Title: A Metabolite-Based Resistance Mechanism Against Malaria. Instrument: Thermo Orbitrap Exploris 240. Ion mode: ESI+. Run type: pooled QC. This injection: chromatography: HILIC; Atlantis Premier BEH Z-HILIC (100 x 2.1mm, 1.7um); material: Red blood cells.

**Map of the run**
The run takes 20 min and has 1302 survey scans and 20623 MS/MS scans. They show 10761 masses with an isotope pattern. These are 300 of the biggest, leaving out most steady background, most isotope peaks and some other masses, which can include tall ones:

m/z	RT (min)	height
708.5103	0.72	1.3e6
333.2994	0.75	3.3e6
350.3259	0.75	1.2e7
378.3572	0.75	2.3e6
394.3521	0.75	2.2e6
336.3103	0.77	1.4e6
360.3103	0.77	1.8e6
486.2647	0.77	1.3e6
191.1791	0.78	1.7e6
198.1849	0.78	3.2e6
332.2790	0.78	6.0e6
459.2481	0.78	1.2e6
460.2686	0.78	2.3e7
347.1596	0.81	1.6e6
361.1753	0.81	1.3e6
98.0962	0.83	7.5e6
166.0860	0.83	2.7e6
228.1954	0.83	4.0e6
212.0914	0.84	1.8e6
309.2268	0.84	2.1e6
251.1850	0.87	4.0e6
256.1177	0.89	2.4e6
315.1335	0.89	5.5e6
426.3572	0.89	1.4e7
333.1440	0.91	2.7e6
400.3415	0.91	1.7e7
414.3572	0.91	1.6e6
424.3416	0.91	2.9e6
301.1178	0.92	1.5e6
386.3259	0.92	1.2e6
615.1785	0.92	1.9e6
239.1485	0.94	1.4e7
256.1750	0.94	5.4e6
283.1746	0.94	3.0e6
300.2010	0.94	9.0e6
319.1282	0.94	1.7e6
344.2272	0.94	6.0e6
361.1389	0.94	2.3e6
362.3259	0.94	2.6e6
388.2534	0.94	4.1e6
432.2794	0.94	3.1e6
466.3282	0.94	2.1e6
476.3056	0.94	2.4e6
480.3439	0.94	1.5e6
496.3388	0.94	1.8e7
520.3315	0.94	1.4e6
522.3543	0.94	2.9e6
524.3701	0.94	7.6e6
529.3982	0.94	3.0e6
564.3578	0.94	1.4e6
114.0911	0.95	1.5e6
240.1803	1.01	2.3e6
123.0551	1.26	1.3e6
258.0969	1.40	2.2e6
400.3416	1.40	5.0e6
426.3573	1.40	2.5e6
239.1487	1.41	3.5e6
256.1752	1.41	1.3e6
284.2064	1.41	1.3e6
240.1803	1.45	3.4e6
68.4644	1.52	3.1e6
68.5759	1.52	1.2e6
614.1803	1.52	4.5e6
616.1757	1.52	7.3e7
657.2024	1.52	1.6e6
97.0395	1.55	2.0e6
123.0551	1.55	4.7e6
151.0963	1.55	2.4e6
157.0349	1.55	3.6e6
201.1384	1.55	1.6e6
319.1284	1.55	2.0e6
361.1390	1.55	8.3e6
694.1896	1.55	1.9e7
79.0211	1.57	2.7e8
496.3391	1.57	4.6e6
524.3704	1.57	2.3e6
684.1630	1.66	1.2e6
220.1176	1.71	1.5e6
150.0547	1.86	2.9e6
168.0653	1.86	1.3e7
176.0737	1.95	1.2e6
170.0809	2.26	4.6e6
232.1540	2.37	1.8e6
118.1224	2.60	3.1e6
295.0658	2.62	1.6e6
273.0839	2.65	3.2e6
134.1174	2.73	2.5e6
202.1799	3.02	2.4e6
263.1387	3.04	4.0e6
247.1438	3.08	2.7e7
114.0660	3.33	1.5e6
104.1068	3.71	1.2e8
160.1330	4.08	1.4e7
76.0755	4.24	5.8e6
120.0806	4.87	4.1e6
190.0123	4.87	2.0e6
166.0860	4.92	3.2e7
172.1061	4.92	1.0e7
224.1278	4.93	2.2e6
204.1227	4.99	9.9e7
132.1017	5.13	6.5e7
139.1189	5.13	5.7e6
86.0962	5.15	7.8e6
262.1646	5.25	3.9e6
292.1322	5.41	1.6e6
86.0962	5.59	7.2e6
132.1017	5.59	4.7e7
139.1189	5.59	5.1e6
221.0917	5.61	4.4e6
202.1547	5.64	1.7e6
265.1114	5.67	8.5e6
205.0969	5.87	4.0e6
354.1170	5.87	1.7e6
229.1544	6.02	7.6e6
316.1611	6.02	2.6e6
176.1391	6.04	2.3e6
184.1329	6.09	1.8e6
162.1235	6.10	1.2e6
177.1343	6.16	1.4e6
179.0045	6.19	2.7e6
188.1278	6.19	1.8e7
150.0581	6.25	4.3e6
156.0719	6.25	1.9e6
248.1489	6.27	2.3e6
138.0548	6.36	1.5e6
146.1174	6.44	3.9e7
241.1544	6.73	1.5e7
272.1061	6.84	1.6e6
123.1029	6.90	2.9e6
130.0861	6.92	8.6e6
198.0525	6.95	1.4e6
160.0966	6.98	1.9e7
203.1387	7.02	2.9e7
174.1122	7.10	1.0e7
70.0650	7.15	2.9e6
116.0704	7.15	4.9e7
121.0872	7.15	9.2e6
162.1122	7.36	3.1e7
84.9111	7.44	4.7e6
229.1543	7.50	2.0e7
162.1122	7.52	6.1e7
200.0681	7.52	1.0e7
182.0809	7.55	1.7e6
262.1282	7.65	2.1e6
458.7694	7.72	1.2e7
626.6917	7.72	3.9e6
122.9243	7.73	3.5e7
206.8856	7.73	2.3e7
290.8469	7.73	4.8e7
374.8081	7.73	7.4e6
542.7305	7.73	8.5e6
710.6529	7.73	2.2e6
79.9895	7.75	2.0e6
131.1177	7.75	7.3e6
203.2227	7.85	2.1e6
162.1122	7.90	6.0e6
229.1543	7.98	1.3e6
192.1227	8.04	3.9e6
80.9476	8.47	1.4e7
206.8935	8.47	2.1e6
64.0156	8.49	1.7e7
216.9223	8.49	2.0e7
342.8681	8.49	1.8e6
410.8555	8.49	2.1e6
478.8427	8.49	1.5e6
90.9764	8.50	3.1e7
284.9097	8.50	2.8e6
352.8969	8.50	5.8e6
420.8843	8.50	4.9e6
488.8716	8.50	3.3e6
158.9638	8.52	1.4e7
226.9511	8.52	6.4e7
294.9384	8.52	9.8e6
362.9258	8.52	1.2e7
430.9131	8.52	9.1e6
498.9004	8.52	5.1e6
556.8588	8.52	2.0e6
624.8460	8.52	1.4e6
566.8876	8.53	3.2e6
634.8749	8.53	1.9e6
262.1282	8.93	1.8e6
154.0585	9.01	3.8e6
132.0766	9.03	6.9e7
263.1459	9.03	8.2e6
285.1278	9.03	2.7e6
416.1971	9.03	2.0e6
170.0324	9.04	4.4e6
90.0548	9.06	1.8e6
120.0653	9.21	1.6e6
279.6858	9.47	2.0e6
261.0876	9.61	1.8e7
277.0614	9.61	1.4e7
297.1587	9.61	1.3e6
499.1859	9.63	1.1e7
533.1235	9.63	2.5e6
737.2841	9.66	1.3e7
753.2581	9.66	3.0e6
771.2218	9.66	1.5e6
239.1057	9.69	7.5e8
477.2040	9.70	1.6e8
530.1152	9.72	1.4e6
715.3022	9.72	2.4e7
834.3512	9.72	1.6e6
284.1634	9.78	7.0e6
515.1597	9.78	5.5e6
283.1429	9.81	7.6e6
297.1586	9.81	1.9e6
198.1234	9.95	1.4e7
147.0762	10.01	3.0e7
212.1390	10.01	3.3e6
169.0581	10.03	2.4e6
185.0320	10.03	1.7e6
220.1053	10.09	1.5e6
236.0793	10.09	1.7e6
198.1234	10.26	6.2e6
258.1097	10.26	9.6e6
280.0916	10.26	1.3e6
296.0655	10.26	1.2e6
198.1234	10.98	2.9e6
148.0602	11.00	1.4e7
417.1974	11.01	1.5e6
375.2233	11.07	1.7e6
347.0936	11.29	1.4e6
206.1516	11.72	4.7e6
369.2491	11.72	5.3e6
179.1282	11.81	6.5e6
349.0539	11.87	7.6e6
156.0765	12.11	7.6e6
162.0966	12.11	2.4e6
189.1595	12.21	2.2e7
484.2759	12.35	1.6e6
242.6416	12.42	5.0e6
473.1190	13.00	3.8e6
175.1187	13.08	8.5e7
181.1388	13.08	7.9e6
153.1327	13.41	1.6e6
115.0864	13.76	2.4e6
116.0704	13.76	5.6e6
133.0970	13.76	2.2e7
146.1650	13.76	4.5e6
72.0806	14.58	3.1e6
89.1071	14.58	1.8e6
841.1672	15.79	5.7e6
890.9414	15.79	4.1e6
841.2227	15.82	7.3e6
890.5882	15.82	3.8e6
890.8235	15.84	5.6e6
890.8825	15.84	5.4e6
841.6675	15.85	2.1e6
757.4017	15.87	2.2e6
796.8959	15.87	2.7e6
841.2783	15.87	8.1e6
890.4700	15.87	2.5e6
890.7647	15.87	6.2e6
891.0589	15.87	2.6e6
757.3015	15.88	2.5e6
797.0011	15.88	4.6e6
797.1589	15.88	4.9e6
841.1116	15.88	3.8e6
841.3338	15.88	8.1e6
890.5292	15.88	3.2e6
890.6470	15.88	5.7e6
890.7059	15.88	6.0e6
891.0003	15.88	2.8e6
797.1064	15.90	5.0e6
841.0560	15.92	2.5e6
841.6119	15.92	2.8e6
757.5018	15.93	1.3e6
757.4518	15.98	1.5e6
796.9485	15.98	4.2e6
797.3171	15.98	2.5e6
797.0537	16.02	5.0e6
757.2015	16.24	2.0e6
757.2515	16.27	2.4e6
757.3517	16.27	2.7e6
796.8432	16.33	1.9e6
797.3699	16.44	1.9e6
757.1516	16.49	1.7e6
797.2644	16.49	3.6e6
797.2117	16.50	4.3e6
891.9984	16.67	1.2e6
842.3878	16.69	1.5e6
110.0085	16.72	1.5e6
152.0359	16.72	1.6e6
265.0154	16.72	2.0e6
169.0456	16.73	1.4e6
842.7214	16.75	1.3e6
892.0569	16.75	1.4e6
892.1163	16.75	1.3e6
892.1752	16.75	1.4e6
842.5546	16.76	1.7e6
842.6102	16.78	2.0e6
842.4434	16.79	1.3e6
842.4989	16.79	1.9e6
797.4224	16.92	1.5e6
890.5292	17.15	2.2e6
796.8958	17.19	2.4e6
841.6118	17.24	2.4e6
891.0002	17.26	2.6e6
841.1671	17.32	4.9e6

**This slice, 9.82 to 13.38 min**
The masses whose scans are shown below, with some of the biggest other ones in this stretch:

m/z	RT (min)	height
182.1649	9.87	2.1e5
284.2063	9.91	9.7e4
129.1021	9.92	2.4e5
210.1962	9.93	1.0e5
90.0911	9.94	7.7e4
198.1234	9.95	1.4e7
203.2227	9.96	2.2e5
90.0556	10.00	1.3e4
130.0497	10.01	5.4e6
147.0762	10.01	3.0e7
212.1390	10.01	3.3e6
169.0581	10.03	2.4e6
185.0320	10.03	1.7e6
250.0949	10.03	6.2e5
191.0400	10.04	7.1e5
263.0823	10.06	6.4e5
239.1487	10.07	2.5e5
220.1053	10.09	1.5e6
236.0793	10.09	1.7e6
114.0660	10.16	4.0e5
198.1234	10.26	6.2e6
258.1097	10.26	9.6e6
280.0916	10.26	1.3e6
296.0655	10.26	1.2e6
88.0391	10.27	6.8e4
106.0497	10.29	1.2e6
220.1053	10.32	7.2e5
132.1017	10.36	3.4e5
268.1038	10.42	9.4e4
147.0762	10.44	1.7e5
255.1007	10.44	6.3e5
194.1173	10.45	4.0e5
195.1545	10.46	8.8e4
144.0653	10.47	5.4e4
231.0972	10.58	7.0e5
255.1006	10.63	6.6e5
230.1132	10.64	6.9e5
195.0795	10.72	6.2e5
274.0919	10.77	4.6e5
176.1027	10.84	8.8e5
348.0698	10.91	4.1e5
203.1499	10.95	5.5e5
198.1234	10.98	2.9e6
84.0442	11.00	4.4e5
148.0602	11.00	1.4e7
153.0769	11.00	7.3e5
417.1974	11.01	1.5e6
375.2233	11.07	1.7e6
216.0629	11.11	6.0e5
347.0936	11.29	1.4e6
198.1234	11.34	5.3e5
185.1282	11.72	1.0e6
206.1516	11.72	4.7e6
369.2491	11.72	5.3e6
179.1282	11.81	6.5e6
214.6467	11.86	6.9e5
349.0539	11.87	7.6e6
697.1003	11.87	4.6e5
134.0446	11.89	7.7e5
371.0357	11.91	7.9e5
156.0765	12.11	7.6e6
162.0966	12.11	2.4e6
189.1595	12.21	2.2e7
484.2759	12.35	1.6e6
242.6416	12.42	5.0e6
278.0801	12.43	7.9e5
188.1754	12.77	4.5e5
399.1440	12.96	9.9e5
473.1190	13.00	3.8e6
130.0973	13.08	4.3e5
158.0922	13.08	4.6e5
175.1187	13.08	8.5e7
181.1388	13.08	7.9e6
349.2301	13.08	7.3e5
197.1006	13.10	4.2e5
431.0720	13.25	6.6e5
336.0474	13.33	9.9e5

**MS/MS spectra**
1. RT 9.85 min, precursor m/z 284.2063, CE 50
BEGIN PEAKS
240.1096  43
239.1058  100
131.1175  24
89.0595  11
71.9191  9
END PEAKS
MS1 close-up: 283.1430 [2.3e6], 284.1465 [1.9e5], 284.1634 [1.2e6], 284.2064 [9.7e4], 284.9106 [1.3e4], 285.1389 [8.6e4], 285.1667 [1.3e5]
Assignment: By mass alone: 131.1175 C6H15N2O+. The spectrum may be mixed.

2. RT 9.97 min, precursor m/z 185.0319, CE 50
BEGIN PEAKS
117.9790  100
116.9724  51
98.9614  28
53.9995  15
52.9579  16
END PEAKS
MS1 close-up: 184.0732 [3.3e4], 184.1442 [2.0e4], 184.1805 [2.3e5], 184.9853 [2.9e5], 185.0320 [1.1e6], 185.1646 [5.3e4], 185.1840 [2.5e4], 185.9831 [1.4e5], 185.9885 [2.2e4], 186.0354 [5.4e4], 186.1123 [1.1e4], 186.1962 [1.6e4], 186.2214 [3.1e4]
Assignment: Likely inorganic or metal-containing ion. This scan alone may not settle the call. Estimated probability 0.78.

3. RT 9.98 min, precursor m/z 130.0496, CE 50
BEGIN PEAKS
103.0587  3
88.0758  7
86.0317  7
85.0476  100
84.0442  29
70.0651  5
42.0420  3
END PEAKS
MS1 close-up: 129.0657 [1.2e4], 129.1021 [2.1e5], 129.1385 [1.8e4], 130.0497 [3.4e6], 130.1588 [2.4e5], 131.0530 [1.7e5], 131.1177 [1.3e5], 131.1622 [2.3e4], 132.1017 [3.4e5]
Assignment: The ion is C5H8NO3+. Some main peaks are unassigned, so the spectrum may be mixed.

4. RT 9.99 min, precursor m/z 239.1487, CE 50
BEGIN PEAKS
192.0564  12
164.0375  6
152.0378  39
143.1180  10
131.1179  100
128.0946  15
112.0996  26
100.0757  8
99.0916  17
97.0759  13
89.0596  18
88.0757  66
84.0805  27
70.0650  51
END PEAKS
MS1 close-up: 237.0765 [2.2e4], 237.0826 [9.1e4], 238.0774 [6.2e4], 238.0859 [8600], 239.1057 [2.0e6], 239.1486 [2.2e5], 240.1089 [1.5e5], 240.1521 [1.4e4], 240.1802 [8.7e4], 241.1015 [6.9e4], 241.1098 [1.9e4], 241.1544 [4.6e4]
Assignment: By mass alone: 143.1180 C7H15N2O+, 131.1179 C6H15N2O+, 100.0757 C5H10NO+, 99.0916 C5H11N2+, 97.0759 C5H9N2+, 89.0596 C4H9O2+, 88.0757 C4H10NO+, 84.0805 C5H10N+, 70.0650 C4H8N+. The spectrum may be mixed.

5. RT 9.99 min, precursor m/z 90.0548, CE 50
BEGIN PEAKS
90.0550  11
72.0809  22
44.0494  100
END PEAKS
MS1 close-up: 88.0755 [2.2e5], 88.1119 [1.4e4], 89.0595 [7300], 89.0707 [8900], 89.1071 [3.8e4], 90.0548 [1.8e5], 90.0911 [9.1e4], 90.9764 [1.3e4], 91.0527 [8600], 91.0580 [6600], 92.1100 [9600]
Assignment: [M+H]+ of C3H7NO2; best candidate, uncertain: Alanine, CC(N)C(=O)O. Estimated probability 0.51. Class: Carboxylic acids and derivatives.
Annotated peaks:
44.0494 = C2H6N+ (CH2O2 lost)
90.0550 = C3H8NO2+ (precursor)
Candidates for C3H7NO2 [M+H]+, with the chance of each:
Alanine, CC(N)C(=O)O: 0.51
Sarcosine, CNCC(=O)O: 0.13
other: 0.36

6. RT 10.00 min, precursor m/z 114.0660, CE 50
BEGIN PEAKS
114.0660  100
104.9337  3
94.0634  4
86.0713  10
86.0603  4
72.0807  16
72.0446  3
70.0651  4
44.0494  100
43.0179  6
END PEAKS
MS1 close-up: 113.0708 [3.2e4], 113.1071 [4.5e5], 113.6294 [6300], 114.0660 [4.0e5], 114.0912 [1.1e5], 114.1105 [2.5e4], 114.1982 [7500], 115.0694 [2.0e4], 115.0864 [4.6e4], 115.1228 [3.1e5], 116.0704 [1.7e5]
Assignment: [M+H]+ of C4H7N3O, probably Creatinine, CN1CC(=O)NC1=N. Estimated probability 0.87. Class: Carboxylic acids and derivatives.
Annotated peaks:
43.0179 = C2H3O+ (C2H5N3 lost)
44.0494 = C2H6N+ (C2H2N2O lost)
86.0713 = C3H8N3+ (CO lost)
114.0660 = C4H8N3O+ (precursor)
Candidates for C4H7N3O [M+H]+, with the chance of each:
Creatinine, CN1CC(=O)NC1=N: 0.87
other: 0.13

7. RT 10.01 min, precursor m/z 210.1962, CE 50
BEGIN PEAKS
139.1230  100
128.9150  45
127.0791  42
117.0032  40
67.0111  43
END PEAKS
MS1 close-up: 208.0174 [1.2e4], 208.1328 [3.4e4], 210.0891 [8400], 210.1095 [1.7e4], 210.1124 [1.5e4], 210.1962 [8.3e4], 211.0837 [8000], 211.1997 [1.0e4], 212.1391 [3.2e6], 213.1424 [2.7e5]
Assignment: The ion is C12H24N3+. This scan alone may not settle the call. Some main peaks are unassigned, so the spectrum may be mixed.

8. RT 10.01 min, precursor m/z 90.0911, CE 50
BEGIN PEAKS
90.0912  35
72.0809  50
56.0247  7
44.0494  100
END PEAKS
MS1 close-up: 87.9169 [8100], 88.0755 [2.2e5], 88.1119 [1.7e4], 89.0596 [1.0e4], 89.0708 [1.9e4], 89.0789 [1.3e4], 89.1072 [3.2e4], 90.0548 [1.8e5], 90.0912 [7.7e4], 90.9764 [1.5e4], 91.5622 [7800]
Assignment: Ion C4H12NO+, likely [M+H]+ of C4H11NO; structure open. Estimated probability 0.90. Class: Organonitrogen compounds. The spectrum may be mixed.
Annotated peaks:
44.0494 = C2H6N+ (C2H6O lost)
72.0809 = C4H10N+ (H2O lost)
90.0912 = C4H12NO+ (precursor)
Candidates for C4H11NO [M+H]+, with the chance of each:
Dimethylethanolamine, CN(C)CCO: 0.43
2-(ethylamino)ethanol, CCNCCO: 0.06
other: 0.51

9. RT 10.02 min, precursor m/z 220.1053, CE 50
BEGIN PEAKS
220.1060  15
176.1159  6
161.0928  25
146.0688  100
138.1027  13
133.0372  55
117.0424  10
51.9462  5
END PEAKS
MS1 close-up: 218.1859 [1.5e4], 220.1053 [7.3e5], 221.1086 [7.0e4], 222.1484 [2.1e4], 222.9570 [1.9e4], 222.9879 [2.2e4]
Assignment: [M+Na]+ of C9H15N3O2; best candidate, uncertain: Hercynine, C[N+](C)(C)C(Cc1cnc[nH]1)C(=O)[O-]. Estimated probability 0.58. Class: Carboxylic acids and derivatives.
Annotated peaks:
117.0424 = C5H6N2Na+
133.0372 = C5H6N2NaO+ (C4H9NO lost)
138.1027 = C7H12N3+ (C2H3NaO2 lost)
146.0688 = C6H9N3Na+ (C3H6O2 lost)
176.1159 = C8H15N3Na+ (CO2 lost)
220.1060 = C9H15N3NaO2+ (precursor)
Candidates for C9H15N3O2 [M+Na]+, with the chance of each:
Hercynine, C[N+](C)(C)C(Cc1cnc[nH]1)C(=O)[O-]: 0.58
other: 0.42

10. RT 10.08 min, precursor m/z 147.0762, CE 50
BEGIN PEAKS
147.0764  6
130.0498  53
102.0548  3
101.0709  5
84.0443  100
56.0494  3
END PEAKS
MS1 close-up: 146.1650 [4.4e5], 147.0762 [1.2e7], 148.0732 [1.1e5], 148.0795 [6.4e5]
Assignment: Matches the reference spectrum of Glutamine. Formula C5H10N2O3, ion [M+H]+, structure N=C(O)CCC(N)C(=O)O.
Annotated peaks:
56.0494 = C3H6N+ (C2H5NO3 lost)
84.0443 = C4H6NO+ (CH5NO2 lost)
101.0709 = C4H9N2O+ (CH2O2 lost)
102.0548 = C4H8NO2+ (CH3NO lost)
130.0498 = C5H8NO3+ (NH3 lost)
147.0764 = C5H11N2O3+ (precursor)

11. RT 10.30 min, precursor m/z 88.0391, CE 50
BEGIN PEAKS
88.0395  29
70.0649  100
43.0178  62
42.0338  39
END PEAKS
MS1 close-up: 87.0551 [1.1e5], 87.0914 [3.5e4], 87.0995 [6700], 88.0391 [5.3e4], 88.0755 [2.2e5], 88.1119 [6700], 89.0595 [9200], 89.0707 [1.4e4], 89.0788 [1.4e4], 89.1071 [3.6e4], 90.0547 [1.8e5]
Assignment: Ion C3H6NO2+, likely [M+H]+ of C3H5NO2; structure open. Estimated probability 0.92. The spectrum may be mixed.
Annotated peaks:
42.0338 = C2H4N+ (CH2O2 lost)
43.0178 = C2H3O+ (CH3NO lost)
88.0395 = C3H6NO2+ (precursor)

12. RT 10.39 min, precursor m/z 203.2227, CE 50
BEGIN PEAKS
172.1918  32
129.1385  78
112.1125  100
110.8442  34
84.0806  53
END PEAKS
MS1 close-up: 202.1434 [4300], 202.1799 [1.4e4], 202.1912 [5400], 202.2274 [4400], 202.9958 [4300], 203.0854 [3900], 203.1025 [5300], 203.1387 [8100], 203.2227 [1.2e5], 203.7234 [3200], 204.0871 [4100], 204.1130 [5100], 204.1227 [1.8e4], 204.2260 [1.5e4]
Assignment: Ion C10H27N4+, likely [M+H]+ of C10H26N4; structure open.

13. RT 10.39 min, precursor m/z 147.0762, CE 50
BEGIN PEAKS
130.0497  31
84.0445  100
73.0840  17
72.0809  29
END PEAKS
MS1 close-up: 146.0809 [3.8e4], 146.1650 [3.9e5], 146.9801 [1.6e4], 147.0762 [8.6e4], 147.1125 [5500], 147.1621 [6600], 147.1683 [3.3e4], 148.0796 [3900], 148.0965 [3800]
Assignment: [M+H]+ of C5H10N2O3, probably Glutamine, NC(=O)CCC(N)C(=O)O. Estimated probability 0.90. Class: Carboxylic acids and derivatives.
Annotated peaks:
72.0809 = C4H10N+ (CHNO3 lost)
84.0445 = C4H6NO+ (CH5NO2 lost)
130.0497 = C5H8NO3+ (NH3 lost)
Candidates for C5H10N2O3 [M+H]+, with the chance of each:
Glutamine, NC(=O)CCC(N)C(=O)O: 0.90
other: 0.10

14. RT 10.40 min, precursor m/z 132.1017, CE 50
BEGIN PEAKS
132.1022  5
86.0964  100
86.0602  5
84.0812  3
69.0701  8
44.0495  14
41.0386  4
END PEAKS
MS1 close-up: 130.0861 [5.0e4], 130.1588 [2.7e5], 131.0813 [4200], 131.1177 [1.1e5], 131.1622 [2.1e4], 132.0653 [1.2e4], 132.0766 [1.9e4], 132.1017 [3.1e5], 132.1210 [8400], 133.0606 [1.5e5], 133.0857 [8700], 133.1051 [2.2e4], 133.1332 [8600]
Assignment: [M+H]+ of C6H13NO2; probably Leucine, CC(C)CC(N)C(=O)O or a near isomer. Estimated probability 0.83. Class: Carboxylic acids and derivatives.
Annotated peaks:
41.0386 = C3H5+ (C3H9NO2 lost)
44.0495 = C2H6N+ (C4H8O2 lost)
69.0701 = C5H9+ (CH5NO2 lost)
86.0602 = C4H8NO+ (C2H6O lost)
86.0964 = C5H12N+ (CH2O2 lost)
132.1022 = C6H14NO2+ (precursor)

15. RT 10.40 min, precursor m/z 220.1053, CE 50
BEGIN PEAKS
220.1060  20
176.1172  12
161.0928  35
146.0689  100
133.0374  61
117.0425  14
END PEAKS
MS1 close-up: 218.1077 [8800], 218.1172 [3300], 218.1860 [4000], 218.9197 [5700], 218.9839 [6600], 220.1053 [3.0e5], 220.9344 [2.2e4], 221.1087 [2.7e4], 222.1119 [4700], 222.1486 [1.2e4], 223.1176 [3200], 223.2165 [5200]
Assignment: [M+Na]+ of C9H15N3O2; best candidate, uncertain: Hercynine, C[N+](C)(C)C(Cc1cnc[nH]1)C(=O)[O-]. Estimated probability 0.58. Class: Carboxylic acids and derivatives.
Annotated peaks:
117.0425 = C5H6N2Na+
133.0374 = C5H6N2NaO+ (C4H9NO lost)
146.0689 = C6H9N3Na+ (C3H6O2 lost)
220.1060 = C9H15N3NaO2+ (precursor)
Candidates for C9H15N3O2 [M+Na]+, with the chance of each:
Hercynine, C[N+](C)(C)C(Cc1cnc[nH]1)C(=O)[O-]: 0.58
other: 0.42

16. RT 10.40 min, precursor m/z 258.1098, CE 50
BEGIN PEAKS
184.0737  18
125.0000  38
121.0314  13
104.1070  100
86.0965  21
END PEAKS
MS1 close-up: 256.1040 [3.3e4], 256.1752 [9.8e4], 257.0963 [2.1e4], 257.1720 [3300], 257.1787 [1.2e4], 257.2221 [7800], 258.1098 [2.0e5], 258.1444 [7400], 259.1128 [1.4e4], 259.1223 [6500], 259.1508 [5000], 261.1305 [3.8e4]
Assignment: Candidate ion formulas, none certain: C8H21NO6P+ 0.82; C10H21KNO4+ 0.08. If C8H21NO6P+: assigned product ions: 184.0737 C5H15NO4P+, 125.0000 C2H6O4P+, 104.1070 C5H14NO+, 86.0965 C5H12N+. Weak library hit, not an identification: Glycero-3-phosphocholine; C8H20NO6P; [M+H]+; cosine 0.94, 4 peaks.

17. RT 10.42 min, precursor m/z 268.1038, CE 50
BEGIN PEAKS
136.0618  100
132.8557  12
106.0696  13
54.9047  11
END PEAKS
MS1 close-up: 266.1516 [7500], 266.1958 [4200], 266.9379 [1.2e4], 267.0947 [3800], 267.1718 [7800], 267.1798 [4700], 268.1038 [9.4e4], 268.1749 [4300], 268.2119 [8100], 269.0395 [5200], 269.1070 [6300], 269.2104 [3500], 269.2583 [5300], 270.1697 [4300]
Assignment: Ion formula probably C10H14N5O4+. Estimated probability 0.87.
Annotated peaks:
136.0618 = C5H6N5+
Candidates for C10H13N5O4 [M+H]+, with the chance of each:
2-(hydroxymethyl)-5-(2-imino-1H-purin-9-yl)oxolane-3,4-diol, N=c1nc2c(c[nH]1)ncn2C1OC(CO)C(O)C1O: 0.16
Adenosine, Nc1ncnc2c1ncn2C1OC(CO)C(O)C1O: 0.06
2-(6-aminopurin-9-yl)oxane-3,4,5-triol, Nc1ncnc2c1ncn2C1OCC(O)C(O)C1O: 0.04
other: 0.74

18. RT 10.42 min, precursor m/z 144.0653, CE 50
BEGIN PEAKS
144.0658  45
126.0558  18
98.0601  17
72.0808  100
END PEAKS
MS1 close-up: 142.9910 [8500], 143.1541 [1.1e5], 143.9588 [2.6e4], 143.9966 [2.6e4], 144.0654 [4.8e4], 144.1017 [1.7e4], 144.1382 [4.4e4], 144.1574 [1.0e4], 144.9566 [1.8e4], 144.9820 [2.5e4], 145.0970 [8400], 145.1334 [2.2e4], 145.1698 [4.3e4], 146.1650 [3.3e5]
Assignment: Ion C6H10NO3+, likely [M+H]+ of C6H9NO3; structure open. Estimated probability 0.88. The spectrum may be mixed.
Annotated peaks:
72.0808 = C4H10N+ (C2O3 lost)
98.0601 = C5H8NO+ (CH2O2 lost)
126.0558 = C6H8NO2+ (H2O lost)
144.0658 = C6H10NO3+ (precursor)
Candidates for C6H9NO3 [M+H]+, with the chance of each:
Trimethadione, CN1C(=O)OC(C)(C)C1=O: 0.23
other: 0.77

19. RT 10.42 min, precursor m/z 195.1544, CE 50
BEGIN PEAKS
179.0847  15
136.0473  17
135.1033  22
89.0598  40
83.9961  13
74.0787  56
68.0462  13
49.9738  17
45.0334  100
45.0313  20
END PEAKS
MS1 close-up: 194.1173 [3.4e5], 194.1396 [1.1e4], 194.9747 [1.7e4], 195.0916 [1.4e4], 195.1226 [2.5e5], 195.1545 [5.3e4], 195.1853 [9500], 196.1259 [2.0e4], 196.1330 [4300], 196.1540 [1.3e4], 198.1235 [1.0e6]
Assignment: Not annotated. The spectrum may be mixed.

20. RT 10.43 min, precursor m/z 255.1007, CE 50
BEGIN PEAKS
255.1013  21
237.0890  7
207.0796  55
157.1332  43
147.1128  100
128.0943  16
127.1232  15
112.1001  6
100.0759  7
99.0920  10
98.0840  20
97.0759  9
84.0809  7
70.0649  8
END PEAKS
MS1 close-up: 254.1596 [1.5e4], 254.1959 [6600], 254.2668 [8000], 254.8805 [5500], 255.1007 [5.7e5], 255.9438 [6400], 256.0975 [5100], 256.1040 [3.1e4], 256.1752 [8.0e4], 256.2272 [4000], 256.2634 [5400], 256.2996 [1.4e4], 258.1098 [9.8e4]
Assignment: Ion formula probably C8H19N2O5S+. Estimated probability 0.61.
Annotated peaks:
70.0649 = C4H8N+
84.0809 = C5H10N+
97.0759 = C5H9N2+
99.0920 = C5H11N2+
100.0759 = C5H10NO+
127.1232 = C7H15N2+
147.1128 = C6H15N2O2+
157.1332 = C8H17N2O+ (H2O4S lost)
207.0796 = C7H15N2O3S+ (CH4O2 lost)
255.1013 = C8H19N2O5S+ (precursor)
Candidates for C8H18N2O5S [M+H]+, with the chance of each:
O=S(=O)(O)CC[N+]1([O-])CCN(CCO)CC1 (in silico): 0.16
other: 0.84

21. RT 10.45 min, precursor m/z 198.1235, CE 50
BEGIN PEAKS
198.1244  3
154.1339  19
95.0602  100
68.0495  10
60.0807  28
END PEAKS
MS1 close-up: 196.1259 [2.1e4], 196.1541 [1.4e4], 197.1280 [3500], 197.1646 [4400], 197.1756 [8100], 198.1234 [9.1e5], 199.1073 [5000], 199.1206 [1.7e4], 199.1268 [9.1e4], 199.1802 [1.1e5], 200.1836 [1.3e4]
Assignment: Appears at about the same time as scan 15, and the two masses fit one molecule, C9H15N3O2, as [M+Na]+ there and [M+H]+ here. [M+H]+ of C9H15N3O2, probably Hercynine, C[N+](C)(C)C(Cc1cnc[nH]1)C(=O)[O-]. Estimated probability 0.71. Class: Carboxylic acids and derivatives.
Annotated peaks:
60.0807 = C3H10N+ protonated trimethylamine
68.0495 = C4H6N+
95.0602 = C5H7N2+
154.1339 = C8H16N3+ (CO2 lost)
198.1244 = C9H16N3O2+ (precursor)
Candidates for C9H15N3O2 [M+H]+, with the chance of each:
Hercynine, C[N+](C)(C)C(Cc1cnc[nH]1)C(=O)[O-]: 0.71
other: 0.29

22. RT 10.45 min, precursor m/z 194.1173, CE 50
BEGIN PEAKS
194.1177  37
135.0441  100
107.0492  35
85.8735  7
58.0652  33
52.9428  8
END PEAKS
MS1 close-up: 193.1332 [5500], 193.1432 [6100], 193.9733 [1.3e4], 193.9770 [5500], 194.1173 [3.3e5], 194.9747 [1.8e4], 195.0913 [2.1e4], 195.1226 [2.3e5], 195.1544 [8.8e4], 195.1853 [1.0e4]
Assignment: Precursor loses C3H9N to 135.0441. By mass alone: 107.0492 C7H7O+, 58.0652 C3H8N+.

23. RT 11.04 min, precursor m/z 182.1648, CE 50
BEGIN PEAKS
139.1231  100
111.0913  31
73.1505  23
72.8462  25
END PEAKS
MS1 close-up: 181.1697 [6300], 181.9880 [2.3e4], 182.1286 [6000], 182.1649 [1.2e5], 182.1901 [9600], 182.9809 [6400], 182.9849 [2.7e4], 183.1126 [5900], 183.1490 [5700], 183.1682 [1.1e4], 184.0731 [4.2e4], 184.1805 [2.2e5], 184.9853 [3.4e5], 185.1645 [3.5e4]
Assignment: The ion is C10H20N3+. Estimated probability 1.00.
Annotated peaks:
111.0913 = C6H11N2+ (C4H9N lost)
139.1231 = C8H15N2+ (C2H5N lost)

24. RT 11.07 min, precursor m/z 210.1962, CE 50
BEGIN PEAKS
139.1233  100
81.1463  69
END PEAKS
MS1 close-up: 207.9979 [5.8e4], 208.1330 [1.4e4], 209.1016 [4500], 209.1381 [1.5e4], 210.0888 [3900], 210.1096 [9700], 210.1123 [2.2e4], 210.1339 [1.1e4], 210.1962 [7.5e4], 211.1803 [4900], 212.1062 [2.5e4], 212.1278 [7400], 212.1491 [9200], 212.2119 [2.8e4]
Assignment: The ion is C12H24N3+. This scan alone may not settle the call. Estimated probability 0.95.
Annotated peaks:
139.1233 = C8H15N2+ (C4H9N lost)

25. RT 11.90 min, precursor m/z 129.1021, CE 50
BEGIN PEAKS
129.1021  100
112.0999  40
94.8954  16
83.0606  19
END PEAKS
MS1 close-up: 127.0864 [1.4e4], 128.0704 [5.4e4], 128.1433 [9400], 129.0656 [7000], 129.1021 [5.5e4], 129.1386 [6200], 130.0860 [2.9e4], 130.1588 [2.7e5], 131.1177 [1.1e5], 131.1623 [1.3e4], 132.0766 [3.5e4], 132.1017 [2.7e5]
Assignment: The ion is C6H13N2O+. Estimated probability 0.99.
Annotated peaks:
83.0606 = C4H7N2+ (C2H6O lost)
129.1021 = C6H13N2O+ (precursor)

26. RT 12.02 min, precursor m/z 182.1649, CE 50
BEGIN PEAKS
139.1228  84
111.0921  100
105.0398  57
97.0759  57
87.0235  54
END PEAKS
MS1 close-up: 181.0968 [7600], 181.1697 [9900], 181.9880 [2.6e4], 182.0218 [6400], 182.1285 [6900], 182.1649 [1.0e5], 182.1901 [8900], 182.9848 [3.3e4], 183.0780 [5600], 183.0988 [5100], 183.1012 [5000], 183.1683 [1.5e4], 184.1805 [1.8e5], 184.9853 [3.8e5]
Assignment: Ion C10H20N3+, likely [M+H]+ of C10H19N3; structure open. Estimated probability 0.72.
Annotated peaks:
97.0759 = C5H9N2+ (C5H11N lost)
111.0921 = C6H11N2+ (C4H9N lost)
139.1228 = C8H15N2+ (C2H5N lost)

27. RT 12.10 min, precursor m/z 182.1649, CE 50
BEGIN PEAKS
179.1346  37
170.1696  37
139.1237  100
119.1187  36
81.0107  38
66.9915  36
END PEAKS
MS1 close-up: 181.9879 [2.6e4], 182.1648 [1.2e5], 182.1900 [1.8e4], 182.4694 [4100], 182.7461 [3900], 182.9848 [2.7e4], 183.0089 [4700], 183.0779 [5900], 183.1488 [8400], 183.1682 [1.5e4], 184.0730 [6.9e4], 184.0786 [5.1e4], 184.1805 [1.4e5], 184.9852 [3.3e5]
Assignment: The ion is C10H20N3+. This scan alone may not settle the call. Some main peaks are unassigned, so the spectrum may be mixed.

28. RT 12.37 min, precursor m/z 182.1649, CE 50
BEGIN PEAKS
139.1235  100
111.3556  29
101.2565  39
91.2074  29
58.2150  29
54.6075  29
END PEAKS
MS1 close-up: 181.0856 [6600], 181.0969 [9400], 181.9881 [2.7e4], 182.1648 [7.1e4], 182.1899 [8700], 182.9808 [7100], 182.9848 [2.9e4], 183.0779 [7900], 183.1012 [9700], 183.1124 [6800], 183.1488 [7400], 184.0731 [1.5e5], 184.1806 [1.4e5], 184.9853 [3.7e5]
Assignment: The ion is C10H20N3+. This scan alone may not settle the call. Some main peaks are unassigned, so the spectrum may be mixed.

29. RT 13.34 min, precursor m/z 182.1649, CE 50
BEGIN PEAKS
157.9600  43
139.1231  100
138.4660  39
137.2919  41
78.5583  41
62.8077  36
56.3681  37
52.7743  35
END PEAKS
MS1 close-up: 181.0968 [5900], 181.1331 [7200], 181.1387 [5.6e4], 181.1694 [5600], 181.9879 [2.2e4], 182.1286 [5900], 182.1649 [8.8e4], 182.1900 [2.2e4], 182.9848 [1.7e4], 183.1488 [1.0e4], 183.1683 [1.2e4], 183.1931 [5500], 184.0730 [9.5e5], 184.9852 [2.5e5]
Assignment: The ion is C10H20N3+. This scan alone may not settle the call. Some main peaks are unassigned, so the spectrum may be mixed.

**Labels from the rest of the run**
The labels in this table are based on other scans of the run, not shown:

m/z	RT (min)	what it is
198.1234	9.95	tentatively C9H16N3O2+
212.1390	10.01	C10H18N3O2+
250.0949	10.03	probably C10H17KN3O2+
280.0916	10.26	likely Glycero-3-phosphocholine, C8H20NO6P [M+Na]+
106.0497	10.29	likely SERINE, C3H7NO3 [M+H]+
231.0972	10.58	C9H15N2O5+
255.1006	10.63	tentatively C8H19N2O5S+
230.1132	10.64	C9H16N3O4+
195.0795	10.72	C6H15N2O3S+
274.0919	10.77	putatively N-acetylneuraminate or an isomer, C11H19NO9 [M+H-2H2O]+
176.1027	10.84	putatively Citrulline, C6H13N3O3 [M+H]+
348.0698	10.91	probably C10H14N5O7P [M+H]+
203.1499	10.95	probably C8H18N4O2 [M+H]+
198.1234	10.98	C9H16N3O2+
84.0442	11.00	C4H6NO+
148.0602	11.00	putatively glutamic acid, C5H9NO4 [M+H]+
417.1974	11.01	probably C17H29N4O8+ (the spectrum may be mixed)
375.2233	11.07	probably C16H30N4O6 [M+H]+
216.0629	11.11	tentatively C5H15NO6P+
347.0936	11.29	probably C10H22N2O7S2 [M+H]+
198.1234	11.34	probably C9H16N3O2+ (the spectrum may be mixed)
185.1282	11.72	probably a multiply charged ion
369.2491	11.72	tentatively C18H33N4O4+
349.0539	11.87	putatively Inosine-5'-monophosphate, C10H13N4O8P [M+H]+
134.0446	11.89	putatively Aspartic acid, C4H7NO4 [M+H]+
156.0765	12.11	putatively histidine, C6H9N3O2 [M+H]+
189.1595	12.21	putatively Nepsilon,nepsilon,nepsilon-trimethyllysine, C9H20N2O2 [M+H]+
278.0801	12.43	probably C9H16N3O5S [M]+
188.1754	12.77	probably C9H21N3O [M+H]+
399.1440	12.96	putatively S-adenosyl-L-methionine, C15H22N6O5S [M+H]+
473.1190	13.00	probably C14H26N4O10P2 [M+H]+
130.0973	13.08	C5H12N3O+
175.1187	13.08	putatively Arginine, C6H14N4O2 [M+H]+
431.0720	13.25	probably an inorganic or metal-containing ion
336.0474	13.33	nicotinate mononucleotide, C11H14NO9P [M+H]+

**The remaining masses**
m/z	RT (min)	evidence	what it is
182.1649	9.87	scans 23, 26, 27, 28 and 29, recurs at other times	probably C10H19N3 [M+H]+ (perhaps background, or a peak's tail)
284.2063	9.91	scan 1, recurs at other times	unlabelled (perhaps background, or a peak's tail)
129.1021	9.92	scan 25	C6H13N2O+
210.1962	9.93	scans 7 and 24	probably C12H24N3+ (the spectrum may be mixed)
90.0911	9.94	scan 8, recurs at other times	probably C4H11NO [M+H]+ (the spectrum may be mixed) (perhaps background, or a peak's tail)
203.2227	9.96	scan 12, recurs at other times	probably C10H26N4 [M+H]+ (perhaps background, or a peak's tail)
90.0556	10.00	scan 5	tentatively Alanine, C3H7NO2 [M+H]+
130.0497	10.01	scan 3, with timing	probably [M+H-NH3]+ of the molecule that gives 147.0762 (putatively Glutamine)
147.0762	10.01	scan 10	putatively Glutamine, C5H10N2O3 [M+H]+
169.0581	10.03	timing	probably [M+Na]+ of the molecule that gives 147.0762 (putatively Glutamine)
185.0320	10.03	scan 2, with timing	probably [M+K]+ of the molecule that gives 147.0762 (putatively Glutamine)
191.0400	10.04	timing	probably [M+2Na-H]+ of the molecule that gives 147.0762 (putatively Glutamine)
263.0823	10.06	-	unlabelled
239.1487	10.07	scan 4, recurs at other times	unlabelled (perhaps background, or a peak's tail)
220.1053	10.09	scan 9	tentatively Hercynine, C9H15N3O2 [M+Na]+
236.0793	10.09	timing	probably [M+K]+ of the molecule that gives 220.1053 (tentatively Hercynine)
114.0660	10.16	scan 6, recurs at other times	likely Creatinine, C4H7N3O [M+H]+ (perhaps background, or a peak's tail)
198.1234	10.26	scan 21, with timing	probably [M+H]+ of the molecule that gives 220.1053 (tentatively Hercynine)
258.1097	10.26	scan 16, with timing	probably [M+H]+ of the molecule that gives 280.0916 (likely Glycero-3-phosphocholine)
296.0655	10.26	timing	probably [M+K]+ of the molecule that gives 280.0916 (likely Glycero-3-phosphocholine)
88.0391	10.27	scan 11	probably C3H5NO2 [M+H]+ (the spectrum may be mixed)
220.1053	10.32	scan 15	tentatively Hercynine, C9H15N3O2 [M+Na]+
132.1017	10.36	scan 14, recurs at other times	likely Leucine or an isomer, C6H13NO2 [M+H]+ (perhaps background, or a peak's tail)
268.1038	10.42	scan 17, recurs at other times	tentatively C10H14N5O4+ (perhaps background, or a peak's tail)
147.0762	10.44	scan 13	likely Glutamine, C5H10N2O3 [M+H]+
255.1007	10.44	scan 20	tentatively C8H19N2O5S+
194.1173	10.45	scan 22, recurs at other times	unlabelled (perhaps background, or a peak's tail)
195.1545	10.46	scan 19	unlabelled
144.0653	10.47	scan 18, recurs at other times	probably C6H9NO3 [M+H]+ (the spectrum may be mixed) (perhaps background, or a peak's tail)
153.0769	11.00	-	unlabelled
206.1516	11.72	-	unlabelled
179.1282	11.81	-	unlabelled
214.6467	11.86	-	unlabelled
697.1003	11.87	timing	probably [2M+H]+ of the molecule that gives 349.0539 (putatively Inosine-5'-monophosphate)
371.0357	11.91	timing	probably [M+Na]+ of the molecule that gives 349.0539 (putatively Inosine-5'-monophosphate)
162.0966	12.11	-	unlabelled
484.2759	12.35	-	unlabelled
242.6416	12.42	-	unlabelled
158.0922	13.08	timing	probably [M+H-NH3]+ of the molecule that gives 175.1187 (putatively Arginine)
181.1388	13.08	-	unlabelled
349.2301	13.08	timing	probably [2M+H]+ of the molecule that gives 175.1187 (putatively Arginine)
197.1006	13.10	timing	probably [M+Na]+ of the molecule that gives 175.1187 (putatively Arginine)

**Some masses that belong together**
- At 10.01 min, 5 masses probably come from one molecule, putatively Glutamine (C5H10N2O3): 147.0762 [M+H]+, 169.0581 [M+Na]+, 185.0320 [M+K]+, 191.0400 [M+2Na-H]+ and 130.0497 [M+H-NH3]+.
- At 10.09 min, 2 masses probably come from one molecule, tentatively Hercynine (C9H15N3O2): 220.1053 [M+Na]+ and 236.0793 [M+K]+.
- At 10.26 min, 3 masses probably come from one molecule, likely Glycero-3-phosphocholine (C8H20NO6P): 280.0916 [M+Na]+, 258.1097 [M+H]+ and 296.0655 [M+K]+.
- At 10.32 min, 2 masses probably come from one molecule, tentatively Hercynine (C9H15N3O2): 220.1053 [M+Na]+ and 198.1234 [M+H]+.
- At 11.87 min, 3 masses probably come from one molecule, putatively Inosine-5'-monophosphate (C10H13N4O8P): 349.0539 [M+H]+, 371.0357 [M+Na]+ and 697.1003 [2M+H]+.
- At 13.08 min, 4 masses probably come from one molecule, putatively Arginine (C6H14N4O2): 175.1187 [M+H]+, 197.1006 [M+Na]+, 349.2301 [2M+H]+ and 158.0922 [M+H-NH3]+.